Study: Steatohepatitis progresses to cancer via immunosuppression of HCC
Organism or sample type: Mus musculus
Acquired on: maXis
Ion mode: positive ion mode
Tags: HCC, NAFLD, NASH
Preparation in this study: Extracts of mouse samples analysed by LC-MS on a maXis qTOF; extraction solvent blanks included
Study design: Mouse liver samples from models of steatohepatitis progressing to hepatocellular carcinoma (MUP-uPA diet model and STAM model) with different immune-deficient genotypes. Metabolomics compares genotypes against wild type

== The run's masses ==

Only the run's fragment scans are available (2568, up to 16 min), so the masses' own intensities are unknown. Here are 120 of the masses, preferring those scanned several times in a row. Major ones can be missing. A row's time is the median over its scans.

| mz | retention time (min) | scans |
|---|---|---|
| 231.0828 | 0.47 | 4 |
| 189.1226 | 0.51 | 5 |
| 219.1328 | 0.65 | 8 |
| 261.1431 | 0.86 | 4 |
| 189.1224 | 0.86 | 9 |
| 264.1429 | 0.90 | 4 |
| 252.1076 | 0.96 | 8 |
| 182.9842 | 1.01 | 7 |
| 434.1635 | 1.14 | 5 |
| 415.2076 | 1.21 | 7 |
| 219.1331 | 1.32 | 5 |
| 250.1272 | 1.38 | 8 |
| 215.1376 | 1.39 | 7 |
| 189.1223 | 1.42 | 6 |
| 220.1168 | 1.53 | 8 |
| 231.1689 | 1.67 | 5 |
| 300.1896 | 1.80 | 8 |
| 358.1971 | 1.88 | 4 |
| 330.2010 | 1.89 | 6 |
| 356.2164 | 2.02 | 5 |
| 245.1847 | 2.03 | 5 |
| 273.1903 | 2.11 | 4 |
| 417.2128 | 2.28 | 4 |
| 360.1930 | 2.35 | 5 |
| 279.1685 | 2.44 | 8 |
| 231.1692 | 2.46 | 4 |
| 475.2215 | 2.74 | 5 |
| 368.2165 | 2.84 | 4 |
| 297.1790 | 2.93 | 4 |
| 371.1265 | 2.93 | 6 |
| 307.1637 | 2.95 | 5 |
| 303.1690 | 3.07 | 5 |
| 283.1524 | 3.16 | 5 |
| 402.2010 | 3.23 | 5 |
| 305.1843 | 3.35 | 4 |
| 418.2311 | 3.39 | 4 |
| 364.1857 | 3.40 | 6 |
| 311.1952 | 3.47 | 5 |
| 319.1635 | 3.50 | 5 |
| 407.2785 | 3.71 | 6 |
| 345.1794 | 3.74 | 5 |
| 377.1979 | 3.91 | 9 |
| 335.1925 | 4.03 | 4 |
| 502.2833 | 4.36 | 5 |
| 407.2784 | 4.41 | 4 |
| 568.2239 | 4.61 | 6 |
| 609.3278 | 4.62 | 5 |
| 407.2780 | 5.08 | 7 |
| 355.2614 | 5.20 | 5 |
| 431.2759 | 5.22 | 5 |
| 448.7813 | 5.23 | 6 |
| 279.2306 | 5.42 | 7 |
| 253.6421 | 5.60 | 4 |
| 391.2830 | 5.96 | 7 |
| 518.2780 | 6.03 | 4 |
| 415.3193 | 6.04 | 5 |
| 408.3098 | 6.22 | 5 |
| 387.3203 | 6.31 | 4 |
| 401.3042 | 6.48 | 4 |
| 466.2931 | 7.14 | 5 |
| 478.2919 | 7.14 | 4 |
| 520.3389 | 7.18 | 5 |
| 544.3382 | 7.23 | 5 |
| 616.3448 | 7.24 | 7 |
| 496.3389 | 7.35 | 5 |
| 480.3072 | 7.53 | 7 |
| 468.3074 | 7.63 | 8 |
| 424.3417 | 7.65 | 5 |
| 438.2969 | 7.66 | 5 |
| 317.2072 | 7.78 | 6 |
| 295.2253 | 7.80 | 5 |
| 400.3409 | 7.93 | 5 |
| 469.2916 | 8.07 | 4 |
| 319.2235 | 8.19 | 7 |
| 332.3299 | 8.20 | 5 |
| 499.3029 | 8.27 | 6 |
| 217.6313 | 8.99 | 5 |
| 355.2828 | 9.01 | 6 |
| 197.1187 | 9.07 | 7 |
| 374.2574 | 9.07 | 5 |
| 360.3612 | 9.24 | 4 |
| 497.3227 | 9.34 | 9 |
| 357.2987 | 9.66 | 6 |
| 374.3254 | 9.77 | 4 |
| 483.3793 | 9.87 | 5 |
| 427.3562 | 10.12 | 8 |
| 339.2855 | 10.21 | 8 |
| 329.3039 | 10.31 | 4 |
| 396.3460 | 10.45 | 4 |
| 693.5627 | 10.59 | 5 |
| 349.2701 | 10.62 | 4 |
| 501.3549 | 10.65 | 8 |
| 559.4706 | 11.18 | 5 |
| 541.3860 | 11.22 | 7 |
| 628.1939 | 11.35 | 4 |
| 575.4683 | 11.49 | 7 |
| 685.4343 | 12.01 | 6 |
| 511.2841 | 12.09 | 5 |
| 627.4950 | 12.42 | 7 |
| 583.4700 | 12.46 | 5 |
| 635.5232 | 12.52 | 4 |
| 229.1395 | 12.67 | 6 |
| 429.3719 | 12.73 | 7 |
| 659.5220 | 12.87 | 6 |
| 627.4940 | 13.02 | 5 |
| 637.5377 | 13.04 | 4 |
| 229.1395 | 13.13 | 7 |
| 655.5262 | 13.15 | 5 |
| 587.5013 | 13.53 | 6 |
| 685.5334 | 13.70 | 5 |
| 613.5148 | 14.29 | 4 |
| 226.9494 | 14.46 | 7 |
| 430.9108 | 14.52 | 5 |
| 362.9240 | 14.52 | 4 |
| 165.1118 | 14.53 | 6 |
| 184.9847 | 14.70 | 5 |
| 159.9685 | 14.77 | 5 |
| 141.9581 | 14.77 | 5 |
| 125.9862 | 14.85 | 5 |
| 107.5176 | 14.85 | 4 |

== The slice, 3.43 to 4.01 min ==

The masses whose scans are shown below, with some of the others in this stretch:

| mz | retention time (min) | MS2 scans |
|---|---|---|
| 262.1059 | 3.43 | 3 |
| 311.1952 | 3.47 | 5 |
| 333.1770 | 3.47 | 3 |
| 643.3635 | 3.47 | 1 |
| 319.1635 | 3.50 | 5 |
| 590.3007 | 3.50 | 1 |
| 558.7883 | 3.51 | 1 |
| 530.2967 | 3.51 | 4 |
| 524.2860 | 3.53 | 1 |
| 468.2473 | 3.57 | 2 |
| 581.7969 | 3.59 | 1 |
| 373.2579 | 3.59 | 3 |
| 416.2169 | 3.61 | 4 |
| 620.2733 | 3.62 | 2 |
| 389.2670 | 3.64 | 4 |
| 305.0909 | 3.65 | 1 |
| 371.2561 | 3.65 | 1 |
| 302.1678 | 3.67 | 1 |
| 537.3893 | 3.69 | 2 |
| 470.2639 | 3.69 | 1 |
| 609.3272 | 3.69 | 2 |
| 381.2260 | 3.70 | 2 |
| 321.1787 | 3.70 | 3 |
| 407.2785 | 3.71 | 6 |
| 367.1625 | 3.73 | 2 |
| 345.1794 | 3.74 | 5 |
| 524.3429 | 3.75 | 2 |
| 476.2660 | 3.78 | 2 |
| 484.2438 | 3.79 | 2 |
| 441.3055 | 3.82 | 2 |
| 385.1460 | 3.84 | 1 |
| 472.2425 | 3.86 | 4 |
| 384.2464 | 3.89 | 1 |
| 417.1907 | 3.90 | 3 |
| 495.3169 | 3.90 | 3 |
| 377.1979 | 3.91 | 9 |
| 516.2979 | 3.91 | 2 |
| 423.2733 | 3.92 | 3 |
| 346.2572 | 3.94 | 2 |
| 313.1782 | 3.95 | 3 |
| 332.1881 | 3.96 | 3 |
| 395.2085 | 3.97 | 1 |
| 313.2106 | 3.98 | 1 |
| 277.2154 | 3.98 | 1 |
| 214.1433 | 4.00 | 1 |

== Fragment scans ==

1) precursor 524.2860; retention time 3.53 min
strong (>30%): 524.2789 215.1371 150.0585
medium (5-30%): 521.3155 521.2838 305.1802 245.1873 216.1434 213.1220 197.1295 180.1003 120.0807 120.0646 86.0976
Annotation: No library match. Formula: undetermined. Low-mass fragments fit 120.0807 C8H10N+, 120.0646 C4H10NO3+. Often a marker: 120.0807 (phenylalanine immonium); isomers are possible.

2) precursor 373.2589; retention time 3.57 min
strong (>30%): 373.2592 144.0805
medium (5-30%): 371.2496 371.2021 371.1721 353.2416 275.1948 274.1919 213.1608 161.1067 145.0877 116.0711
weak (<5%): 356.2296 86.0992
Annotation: Ion C21H33N4O2+, likely [M+H]+ of C21H32N4O2; structure open. This scan alone may not settle the call.
Fragment ions: 116.0711 C5H10NO2+; 144.0805 C10H10N+; 145.0877 C10H11N+•; 161.1067 C10H13N2+; 356.2296 C21H30N3O2+ (NH3 lost); 373.2592 C21H33N4O2+ (precursor)

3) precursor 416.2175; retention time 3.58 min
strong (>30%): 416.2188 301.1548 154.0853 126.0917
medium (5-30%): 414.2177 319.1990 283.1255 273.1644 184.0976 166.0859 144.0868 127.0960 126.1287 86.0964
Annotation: Ion C22H30N3O5+, likely [M+H]+ of C22H29N3O5; structure open. This scan alone may not settle the call.
Fragment ions: 86.0964 C5H12N+; 126.0917 C7H12NO+; 154.0853 C8H12NO2+; 166.0859 C9H12NO2+; 184.0976 C9H14NO3+; 273.1644 C21H21+; 301.1548 C17H21N2O3+; 319.1990 C18H27N2O3+ (C4H3NO2 lost); 416.2188 C22H30N3O5+ (precursor)

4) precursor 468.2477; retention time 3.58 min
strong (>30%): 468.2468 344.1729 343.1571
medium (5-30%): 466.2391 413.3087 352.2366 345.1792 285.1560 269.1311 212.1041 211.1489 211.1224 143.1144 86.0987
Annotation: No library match. Ranked ion formulas (unconfirmed): C26H34N3O5+ 0.09.

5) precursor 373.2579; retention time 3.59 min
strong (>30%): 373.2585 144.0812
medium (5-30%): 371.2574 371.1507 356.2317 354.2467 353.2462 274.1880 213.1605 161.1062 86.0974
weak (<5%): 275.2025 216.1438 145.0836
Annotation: Ion formula probably C21H33N4O2+. This scan alone may not settle the call.

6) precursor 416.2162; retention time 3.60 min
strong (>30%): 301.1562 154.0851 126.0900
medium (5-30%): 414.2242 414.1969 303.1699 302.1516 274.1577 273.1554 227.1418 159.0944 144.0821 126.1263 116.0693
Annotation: Ion formula probably C22H30N3O5+.
Fragment ions: 116.0693 C5H10NO2+; 126.0900 C7H12NO+; 126.1263 C8H16N+; 154.0851 C8H12NO2+; 227.1418 C16H19O+; 274.1577 C20H20N+; 301.1562 C20H19N3+•; 302.1516 C21H20NO+; 303.1699 C17H23N2O3+

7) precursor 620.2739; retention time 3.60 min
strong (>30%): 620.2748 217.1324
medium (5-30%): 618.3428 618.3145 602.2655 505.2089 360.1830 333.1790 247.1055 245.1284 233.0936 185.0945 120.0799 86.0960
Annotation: Ion C29H42N5O8S+, likely [M+H]+ of C29H41N5O8S; structure open. This scan alone may not settle the call.
Fragment ions: 86.0960 C5H12N+; 120.0799 C8H10N+; 185.0945 C13H13O+; 217.1324 C13H17N2O+; 245.1284 C14H17N2O2+; 333.1790 C18H25N2O4+; 602.2655 C29H40N5O7S+ (H2O lost); 620.2748 C29H42N5O8S+ (precursor)
Chance of each structure for C29H41N5O8S [M+H]+: CSCCC(NC(=O)C(N)CCC(=O)O)C(=O)N1CCCC1C(=O)NC(Cc1ccccc1)C(=O)N1CCCC1C(=O)O (in silico), p=19%; other, p=81%

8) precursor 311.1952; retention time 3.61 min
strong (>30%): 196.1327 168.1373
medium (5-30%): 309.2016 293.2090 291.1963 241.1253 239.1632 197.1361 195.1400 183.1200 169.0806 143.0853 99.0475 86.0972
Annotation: Ion formula probably C16H27N2O4+.
Fragment ions: 86.0972 C5H12N+; 143.0853 C11H11+; 168.1373 C10H18NO+; 196.1327 C11H18NO2+; 239.1632 C14H23O3+ (C2H4N2O lost)

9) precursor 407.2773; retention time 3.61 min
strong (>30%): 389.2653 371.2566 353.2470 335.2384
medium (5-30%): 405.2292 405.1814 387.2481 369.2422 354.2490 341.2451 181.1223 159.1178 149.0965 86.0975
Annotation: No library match. Formula: undetermined. Losses from the precursor: H2O to 389.2653, 2 H2O to 371.2566, 3 H2O to 353.2470. Low-mass fragments fit 149.0965 C10H13O+.

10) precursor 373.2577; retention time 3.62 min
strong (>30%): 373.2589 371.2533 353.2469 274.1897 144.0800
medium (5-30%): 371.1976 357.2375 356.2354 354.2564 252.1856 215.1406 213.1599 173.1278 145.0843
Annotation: The ion is C21H33N4O2+. This scan alone may not settle the call.

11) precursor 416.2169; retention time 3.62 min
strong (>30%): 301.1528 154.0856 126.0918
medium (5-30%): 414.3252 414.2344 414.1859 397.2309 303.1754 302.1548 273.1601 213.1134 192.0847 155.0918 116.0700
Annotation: Ion formula probably C22H30N3O5+. This scan alone may not settle the call.
Fragment ions: 116.0700 C5H10NO2+; 126.0918 C7H12NO+; 154.0856 C8H12NO2+; 192.0847 C7H14NO5+; 273.1601 C16H21N2O2+; 301.1528 C17H21N2O3+

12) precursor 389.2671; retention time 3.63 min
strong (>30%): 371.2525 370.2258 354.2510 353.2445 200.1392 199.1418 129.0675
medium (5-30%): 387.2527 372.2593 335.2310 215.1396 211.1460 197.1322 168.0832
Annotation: The ion is C24H37O4+. May be an in-source fragment.

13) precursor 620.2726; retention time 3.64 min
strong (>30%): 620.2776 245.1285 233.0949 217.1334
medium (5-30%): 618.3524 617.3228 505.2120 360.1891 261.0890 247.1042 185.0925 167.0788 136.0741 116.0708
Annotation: Ion C29H42N5O8S+, likely [M+H]+ of C29H41N5O8S; structure open. Class: Polypeptides. This scan alone may not settle the call.
Fragment ions: 116.0708 C5H10NO2+; 185.0925 C8H13N2O3+; 217.1334 C13H17N2O+; 245.1285 C14H17N2O2+; 505.2120 C24H33N4O6S+; 620.2776 C29H42N5O8S+ (precursor)
Chance of each structure for C29H41N5O8S [M+H]+: CSCCC(NC(=O)C(N)CCC(=O)O)C(=O)N1CCCC1C(=O)NC(Cc1ccccc1)C(=O)N1CCCC1C(=O)O (in silico), p=21%; other, p=79%

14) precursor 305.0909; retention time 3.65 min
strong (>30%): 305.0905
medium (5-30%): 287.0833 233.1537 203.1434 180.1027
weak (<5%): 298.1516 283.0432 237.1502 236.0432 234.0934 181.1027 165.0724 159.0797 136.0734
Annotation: Ion formula probably C18H13N2O3+. This scan alone may not settle the call.

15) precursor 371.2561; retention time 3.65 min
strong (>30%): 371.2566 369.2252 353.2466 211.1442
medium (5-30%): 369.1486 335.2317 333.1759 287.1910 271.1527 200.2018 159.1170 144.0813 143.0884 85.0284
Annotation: Ion formula probably C24H35O3+.

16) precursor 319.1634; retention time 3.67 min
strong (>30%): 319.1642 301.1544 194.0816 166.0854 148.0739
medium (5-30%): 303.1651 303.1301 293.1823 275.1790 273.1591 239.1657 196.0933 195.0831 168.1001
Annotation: Ion C17H23N2O4+, likely [M+H]+ of C17H22N2O4; structure open.
Fragment ions: 166.0854 C9H12NO2+; 168.1001 C9H14NO2+; 194.0816 C10H12NO3+; 273.1591 C16H21N2O2+ (CH2O2 lost); 301.1544 C17H21N2O3+ (H2O lost); 319.1642 C17H23N2O4+ (precursor)

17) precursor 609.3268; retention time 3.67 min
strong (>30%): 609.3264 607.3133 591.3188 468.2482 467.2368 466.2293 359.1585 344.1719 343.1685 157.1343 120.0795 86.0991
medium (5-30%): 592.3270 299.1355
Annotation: Ion C33H45N4O7+, likely [M+H]+ of C33H44N4O7; structure open. This scan alone may not settle the call.
Fragment ions: 120.0795 C8H10N+; 343.1685 C24H23O2+; 359.1585 C19H23N2O5+; 466.2293 C26H32N3O5+; 467.2368 C26H33N3O5+•; 591.3188 C33H43N4O6+ (H2O lost); 592.3270 C33H44N4O6+•; 609.3264 C33H45N4O7+ (precursor)

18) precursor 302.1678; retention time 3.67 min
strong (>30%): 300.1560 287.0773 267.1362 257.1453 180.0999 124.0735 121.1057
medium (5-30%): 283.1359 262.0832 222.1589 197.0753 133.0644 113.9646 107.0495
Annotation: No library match. Formula: undetermined. Losses from the precursor: CH3NO to 257.1453.

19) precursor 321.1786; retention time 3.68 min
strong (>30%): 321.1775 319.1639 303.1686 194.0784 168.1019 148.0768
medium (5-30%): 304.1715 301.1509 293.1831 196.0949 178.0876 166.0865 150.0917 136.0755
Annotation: Ion C17H25N2O4+, likely [M+H]+ of C17H24N2O4; structure open.
Fragment ions: 136.0755 C8H10NO+; 150.0917 C9H12NO+; 166.0865 C9H12NO2+; 168.1019 C9H14NO2+; 196.0949 C10H14NO3+; 293.1831 C16H25N2O3+ (CO lost); 303.1686 C17H23N2O3+ (H2O lost); 321.1775 C17H25N2O4+ (precursor)

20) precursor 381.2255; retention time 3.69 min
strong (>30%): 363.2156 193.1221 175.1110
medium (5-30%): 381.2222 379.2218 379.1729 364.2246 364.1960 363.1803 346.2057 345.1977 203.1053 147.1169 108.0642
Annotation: Ion formula probably C21H33O6+.
Fragment ions: 147.1169 C11H15+; 175.1110 C12H15O+; 193.1221 C12H17O2+; 203.1053 C13H15O2+; 363.2156 C21H31O5+ (H2O lost); 364.2246 C21H32O5+•; 381.2222 C21H33O6+ (precursor)
Chance of each structure for C21H32O6 [M+H]+: C=CCC1OC(O)C2(CCCO2)C2(CCCO2)C2(CCCO2)C12CCCO2, p=15%; other, p=85%

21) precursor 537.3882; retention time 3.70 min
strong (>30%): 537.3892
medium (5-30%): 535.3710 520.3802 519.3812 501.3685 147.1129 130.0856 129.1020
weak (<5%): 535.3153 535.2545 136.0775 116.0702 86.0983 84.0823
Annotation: The ion is C30H53N2O6+.
Fragment ions: 116.0702 C5H10NO2+; 129.1020 C6H13N2O+; 130.0856 C6H12NO2+; 147.1129 C6H15N2O2+; 501.3685 C30H49N2O4+ (2 H2O lost); 519.3812 C30H51N2O5+ (H2O lost); 537.3892 C30H53N2O6+ (precursor)
Chance of each structure for C30H52N2O6 [M+H]+: CC(CCC(=O)NCCCCC(N)C(=O)O)C1CCC2C3C(O)C(O)C4CC(O)CCC4(C)C3CCC12C (in silico), p=5%; Lys-CA, CC(CCC(=O)NC(CCCCN)C(=O)O)C1CCC2C3C(O)CC4CC(O)CCC4(C)C3CC(O)C12C, p=5%; Lys-bMCA, CC(CCC(=O)NC(CCCCN)C(=O)O)C1CCC2C3C(O)C(O)C4CC(O)CCC4(C)C3CCC12C (in silico), p=3%; CC(CCC(=O)NC(CCCCN)C(=O)O)C1CCC2C3C(O)CC4C(O)C(O)CCC4(C)C3CCC12C (in silico), p=3%; other, p=84%

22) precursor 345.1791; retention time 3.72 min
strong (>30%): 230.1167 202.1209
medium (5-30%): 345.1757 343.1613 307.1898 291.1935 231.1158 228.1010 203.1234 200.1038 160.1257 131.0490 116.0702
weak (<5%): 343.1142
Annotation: Ion C19H25N2O4+, likely [M+H]+ of C19H24N2O4; structure open.
Fragment ions: 116.0702 C5H10NO2+; 131.0490 C9H7O+; 202.1209 C13H16NO+; 228.1010 C14H14NO2+; 230.1167 C14H16NO2+; 231.1158 C18H15+; 345.1757 C19H25N2O4+ (precursor)
Chance of each structure for C19H24N2O4 [M+H]+: CC(C)C(NC(=O)C=Cc1ccccc1)C(=O)N1CCCC1C(=O)O, p=16%; O=C(O)C1CCCN1C(=O)C1CCCN1C(=O)CCc1ccccc1 (in silico), p=7%; other, p=77%

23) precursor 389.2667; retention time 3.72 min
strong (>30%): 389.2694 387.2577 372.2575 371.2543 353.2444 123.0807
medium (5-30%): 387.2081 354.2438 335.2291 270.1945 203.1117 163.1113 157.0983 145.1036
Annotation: Ion C24H37O4+, likely [M+H]+ of C24H36O4; structure open.

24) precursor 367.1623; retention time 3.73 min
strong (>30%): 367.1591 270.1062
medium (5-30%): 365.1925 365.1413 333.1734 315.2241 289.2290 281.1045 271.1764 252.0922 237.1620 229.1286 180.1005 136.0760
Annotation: Elutes with scan 22, and the two masses fit one molecule, C19H24N2O4, as [M+H]+ there and [M+Na]+ here. The ion is then C19H24N2NaO4+.

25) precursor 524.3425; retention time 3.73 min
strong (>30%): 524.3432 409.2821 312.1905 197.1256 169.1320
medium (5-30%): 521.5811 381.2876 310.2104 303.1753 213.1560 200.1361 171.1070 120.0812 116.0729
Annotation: Ion formula probably C26H46N5O6+.
Fragment ions: 120.0812 C8H10N+; 169.1320 C9H17N2O+; 197.1256 C8H15N5O+•; 310.2104 C16H28N3O3+; 312.1905 C15H26N3O4+; 524.3432 C26H46N5O6+ (precursor)
Chance of each structure for C26H45N5O6 [M+H]+: CC(C)CC(NC(=O)C(N)C(C)C)C(=O)N1CCCC1C(=O)NC(C(=O)N1CCCC1C(=O)O)C(C)C, p=21%; other, p=79%

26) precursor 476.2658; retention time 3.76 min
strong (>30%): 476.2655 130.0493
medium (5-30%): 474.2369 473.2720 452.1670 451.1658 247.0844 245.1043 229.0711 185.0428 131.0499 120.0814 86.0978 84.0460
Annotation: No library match. Formula: undetermined. Low-mass fragments fit 130.0493 C5H8NO3+, 120.0814 C8H10N+.

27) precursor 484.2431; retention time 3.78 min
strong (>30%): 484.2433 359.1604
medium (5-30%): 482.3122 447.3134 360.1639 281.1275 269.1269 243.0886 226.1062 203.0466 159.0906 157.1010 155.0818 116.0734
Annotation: Ion formula probably C26H34N3O6+. The call may need more than this one scan.
Fragment ions: 155.0818 C7H11N2O2+; 157.1010 C12H13+; 159.0906 C10H11N2+; 226.1062 C11H16NO4+; 269.1269 C16H17N2O2+; 281.1275 C17H17N2O2+; 484.2433 C26H34N3O6+ (precursor)

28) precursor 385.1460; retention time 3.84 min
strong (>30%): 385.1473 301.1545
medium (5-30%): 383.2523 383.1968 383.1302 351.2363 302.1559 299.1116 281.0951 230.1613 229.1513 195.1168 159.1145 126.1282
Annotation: Ion formula probably C16H26NaO9+. This scan alone may not settle the call. Some main peaks are unassigned, so the spectrum may be mixed.

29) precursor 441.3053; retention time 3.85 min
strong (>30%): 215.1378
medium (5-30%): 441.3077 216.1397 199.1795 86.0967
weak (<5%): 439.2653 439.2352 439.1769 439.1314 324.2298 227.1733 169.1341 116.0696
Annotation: Ion C22H41N4O5+, likely [M+H]+ of C22H40N4O5; structure open.
Fragment ions: 86.0967 C5H12N+; 199.1795 C11H23N2O+; 215.1378 C10H19N2O3+; 227.1733 C12H23N2O2+; 441.3077 C22H41N4O5+ (precursor)
Chance of each structure for C22H40N4O5 [M+H]+: CC(C)CC(N)C(=O)NC(CC(C)C)C(=O)N1CCCC1C(=O)NC(C(=O)O)C(C)C (in silico), p=5%; CCC(C)C(NC(=O)C(N)CC(C)C)C(=O)N1CCCC1C(=O)NC(C(=O)O)C(C)C (in silico), p=3%; CCC(C)C(N)C(=O)NC(CC(C)C)C(=O)N1CCCC1C(=O)NC(C(=O)O)C(C)C (in silico), p=3%; other, p=89%

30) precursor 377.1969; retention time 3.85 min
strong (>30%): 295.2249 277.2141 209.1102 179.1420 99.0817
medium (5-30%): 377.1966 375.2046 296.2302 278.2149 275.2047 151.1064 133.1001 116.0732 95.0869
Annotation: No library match. Formula: undetermined. Low-mass fragments fit 151.1064 C5H15N2O3+.

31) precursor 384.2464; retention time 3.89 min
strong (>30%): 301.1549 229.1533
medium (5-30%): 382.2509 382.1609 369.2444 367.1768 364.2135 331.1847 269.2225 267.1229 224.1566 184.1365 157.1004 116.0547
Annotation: Ion formula probably C19H34N3O5+. This scan alone may not settle the call.
Fragment ions: 157.1004 C12H13+; 229.1533 C11H21N2O3+; 267.1229 C14H19O5+; 269.2225 C15H29N2O2+

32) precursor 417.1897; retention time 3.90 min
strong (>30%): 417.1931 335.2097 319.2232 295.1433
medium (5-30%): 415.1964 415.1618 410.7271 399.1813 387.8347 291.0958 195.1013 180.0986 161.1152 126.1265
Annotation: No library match. Formula: undetermined. Losses from the precursor: H2O to 399.1813. Low-mass fragments fit 126.1265 C8H16N+.

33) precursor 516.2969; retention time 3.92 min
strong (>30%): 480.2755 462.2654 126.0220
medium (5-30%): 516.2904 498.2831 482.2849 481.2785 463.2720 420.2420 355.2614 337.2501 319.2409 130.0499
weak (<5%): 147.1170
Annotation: Formula C26H45NO7S, ion [M+H]+. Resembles taurohyocholic acid (CC(CCC(=O)NCCS(=O)(=O)O)C1CCC2C3C(O)C(O)C4CC(O)CCC4(C)C3CCC12C) but not peak for peak; possibly an isomer.
Fragment ions: 126.0220 C2H8NO3S+; 319.2409 C24H31+; 337.2501 C24H33O+; 355.2614 C24H35O2+; 462.2654 C26H40NO4S+ (3 H2O lost); 463.2720 C23H43O7S+ (C3H3N lost); 480.2755 C26H42NO5S+ (2 H2O lost)

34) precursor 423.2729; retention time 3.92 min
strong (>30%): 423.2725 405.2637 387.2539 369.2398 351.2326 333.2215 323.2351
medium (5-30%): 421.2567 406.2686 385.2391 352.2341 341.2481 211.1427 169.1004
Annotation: Ion C24H39O6+, likely [M+H]+ of C24H38O6; structure open.
Fragment ions: 169.1004 C13H13+; 323.2351 C23H31O+; 333.2215 C24H29O+; 341.2481 C23H33O2+; 351.2326 C24H31O2+; 369.2398 C24H33O3+ (3 H2O lost); 387.2539 C24H35O4+ (2 H2O lost); 405.2637 C24H37O5+ (H2O lost); 423.2725 C24H39O6+ (precursor)
Chance of each structure for C24H38O6 [M+H]+: CC(CCC(=O)O)C1CCC2C3C(O)CC4CC(O)CCC4(C)C3C(=O)C(O)C12C, p=20%; CC(CCC(=O)O)C1CCC2C3C(O)CC4CC(O)CCC4(C)C3(O)CC(=O)C12C, p=8%; CC(CCC(=O)O)C1CCC2C3C(=O)C(O)C4CC(O)CCC4(C)C3CC(O)C12C, p=7%; other, p=65%

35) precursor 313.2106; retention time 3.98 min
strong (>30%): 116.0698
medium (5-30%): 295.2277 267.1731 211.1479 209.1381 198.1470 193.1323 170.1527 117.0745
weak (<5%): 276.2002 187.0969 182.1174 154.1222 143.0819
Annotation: Ion C16H29N2O4+, likely [M+H]+ of C16H28N2O4; structure open.
Fragment ions: 116.0698 C5H10NO2+; 154.1222 C9H16NO+; 170.1527 C10H20NO+; 182.1174 C10H16NO2+; 187.0969 C9H15O4+; 193.1323 C11H17N2O+; 198.1470 C11H20NO2+

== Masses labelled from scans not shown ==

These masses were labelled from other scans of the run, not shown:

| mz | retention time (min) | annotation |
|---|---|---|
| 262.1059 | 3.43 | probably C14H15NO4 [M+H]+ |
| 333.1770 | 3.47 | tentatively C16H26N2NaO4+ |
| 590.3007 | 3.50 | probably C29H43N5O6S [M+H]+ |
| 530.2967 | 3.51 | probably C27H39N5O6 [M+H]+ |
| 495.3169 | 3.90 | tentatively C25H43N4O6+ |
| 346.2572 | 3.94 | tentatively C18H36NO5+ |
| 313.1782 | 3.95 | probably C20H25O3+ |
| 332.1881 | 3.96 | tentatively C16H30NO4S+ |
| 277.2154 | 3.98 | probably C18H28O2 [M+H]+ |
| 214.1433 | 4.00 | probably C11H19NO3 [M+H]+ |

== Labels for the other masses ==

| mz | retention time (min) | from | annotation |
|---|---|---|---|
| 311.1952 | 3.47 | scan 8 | tentatively C16H27N2O4+ |
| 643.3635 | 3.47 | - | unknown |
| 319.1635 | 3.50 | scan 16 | probably C17H22N2O4 [M+H]+ |
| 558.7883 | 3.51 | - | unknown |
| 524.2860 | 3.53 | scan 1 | unknown |
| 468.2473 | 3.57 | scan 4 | unknown |
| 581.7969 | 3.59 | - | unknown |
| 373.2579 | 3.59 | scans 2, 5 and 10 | probably C21H32N4O2 [M+H]+ |
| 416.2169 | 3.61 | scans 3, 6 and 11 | probably C22H29N3O5 [M+H]+ |
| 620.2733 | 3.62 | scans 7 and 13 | probably C29H41N5O8S [M+H]+ |
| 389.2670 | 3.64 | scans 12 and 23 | probably C24H36O4 [M+H]+ |
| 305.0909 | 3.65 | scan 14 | tentatively C18H13N2O3+ |
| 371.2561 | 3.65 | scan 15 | tentatively C24H35O3+ |
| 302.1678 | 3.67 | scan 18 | unknown |
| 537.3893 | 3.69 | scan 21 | C30H53N2O6+ |
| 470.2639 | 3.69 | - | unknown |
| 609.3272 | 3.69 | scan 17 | probably C33H44N4O7 [M+H]+ |
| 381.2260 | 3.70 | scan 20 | tentatively C21H33O6+ |
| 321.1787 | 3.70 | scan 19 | probably C17H24N2O4 [M+H]+ |
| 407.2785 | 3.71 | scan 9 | unknown |
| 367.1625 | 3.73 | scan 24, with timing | probably [M+Na]+ of the molecule that gives 345.1794 (C19H24N2O4) |
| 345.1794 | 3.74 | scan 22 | probably C19H24N2O4 [M+H]+ |
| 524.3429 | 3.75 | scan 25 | tentatively C26H46N5O6+ |
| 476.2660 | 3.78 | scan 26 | unknown |
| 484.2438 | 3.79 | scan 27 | tentatively C26H34N3O6+ |
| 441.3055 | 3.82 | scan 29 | probably C22H40N4O5 [M+H]+ |
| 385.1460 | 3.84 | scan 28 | tentatively C16H26NaO9+ (the spectrum may be mixed) |
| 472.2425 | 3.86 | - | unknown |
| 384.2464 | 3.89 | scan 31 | tentatively C19H34N3O5+ |
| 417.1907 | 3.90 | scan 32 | unknown |
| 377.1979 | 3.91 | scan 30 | unknown |
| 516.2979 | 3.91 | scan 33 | tentatively taurohyocholic acid or an isomer, C26H45NO7S [M+H]+ |
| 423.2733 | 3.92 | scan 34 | probably C24H38O6 [M+H]+ |
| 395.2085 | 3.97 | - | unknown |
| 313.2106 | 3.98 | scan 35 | probably C16H28N2O4 [M+H]+ |

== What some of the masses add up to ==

- At 3.74 min, 2 masses probably come from one molecule, C19H24N2O4: 345.1794 [M+H]+ and 367.1625 [M+Na]+.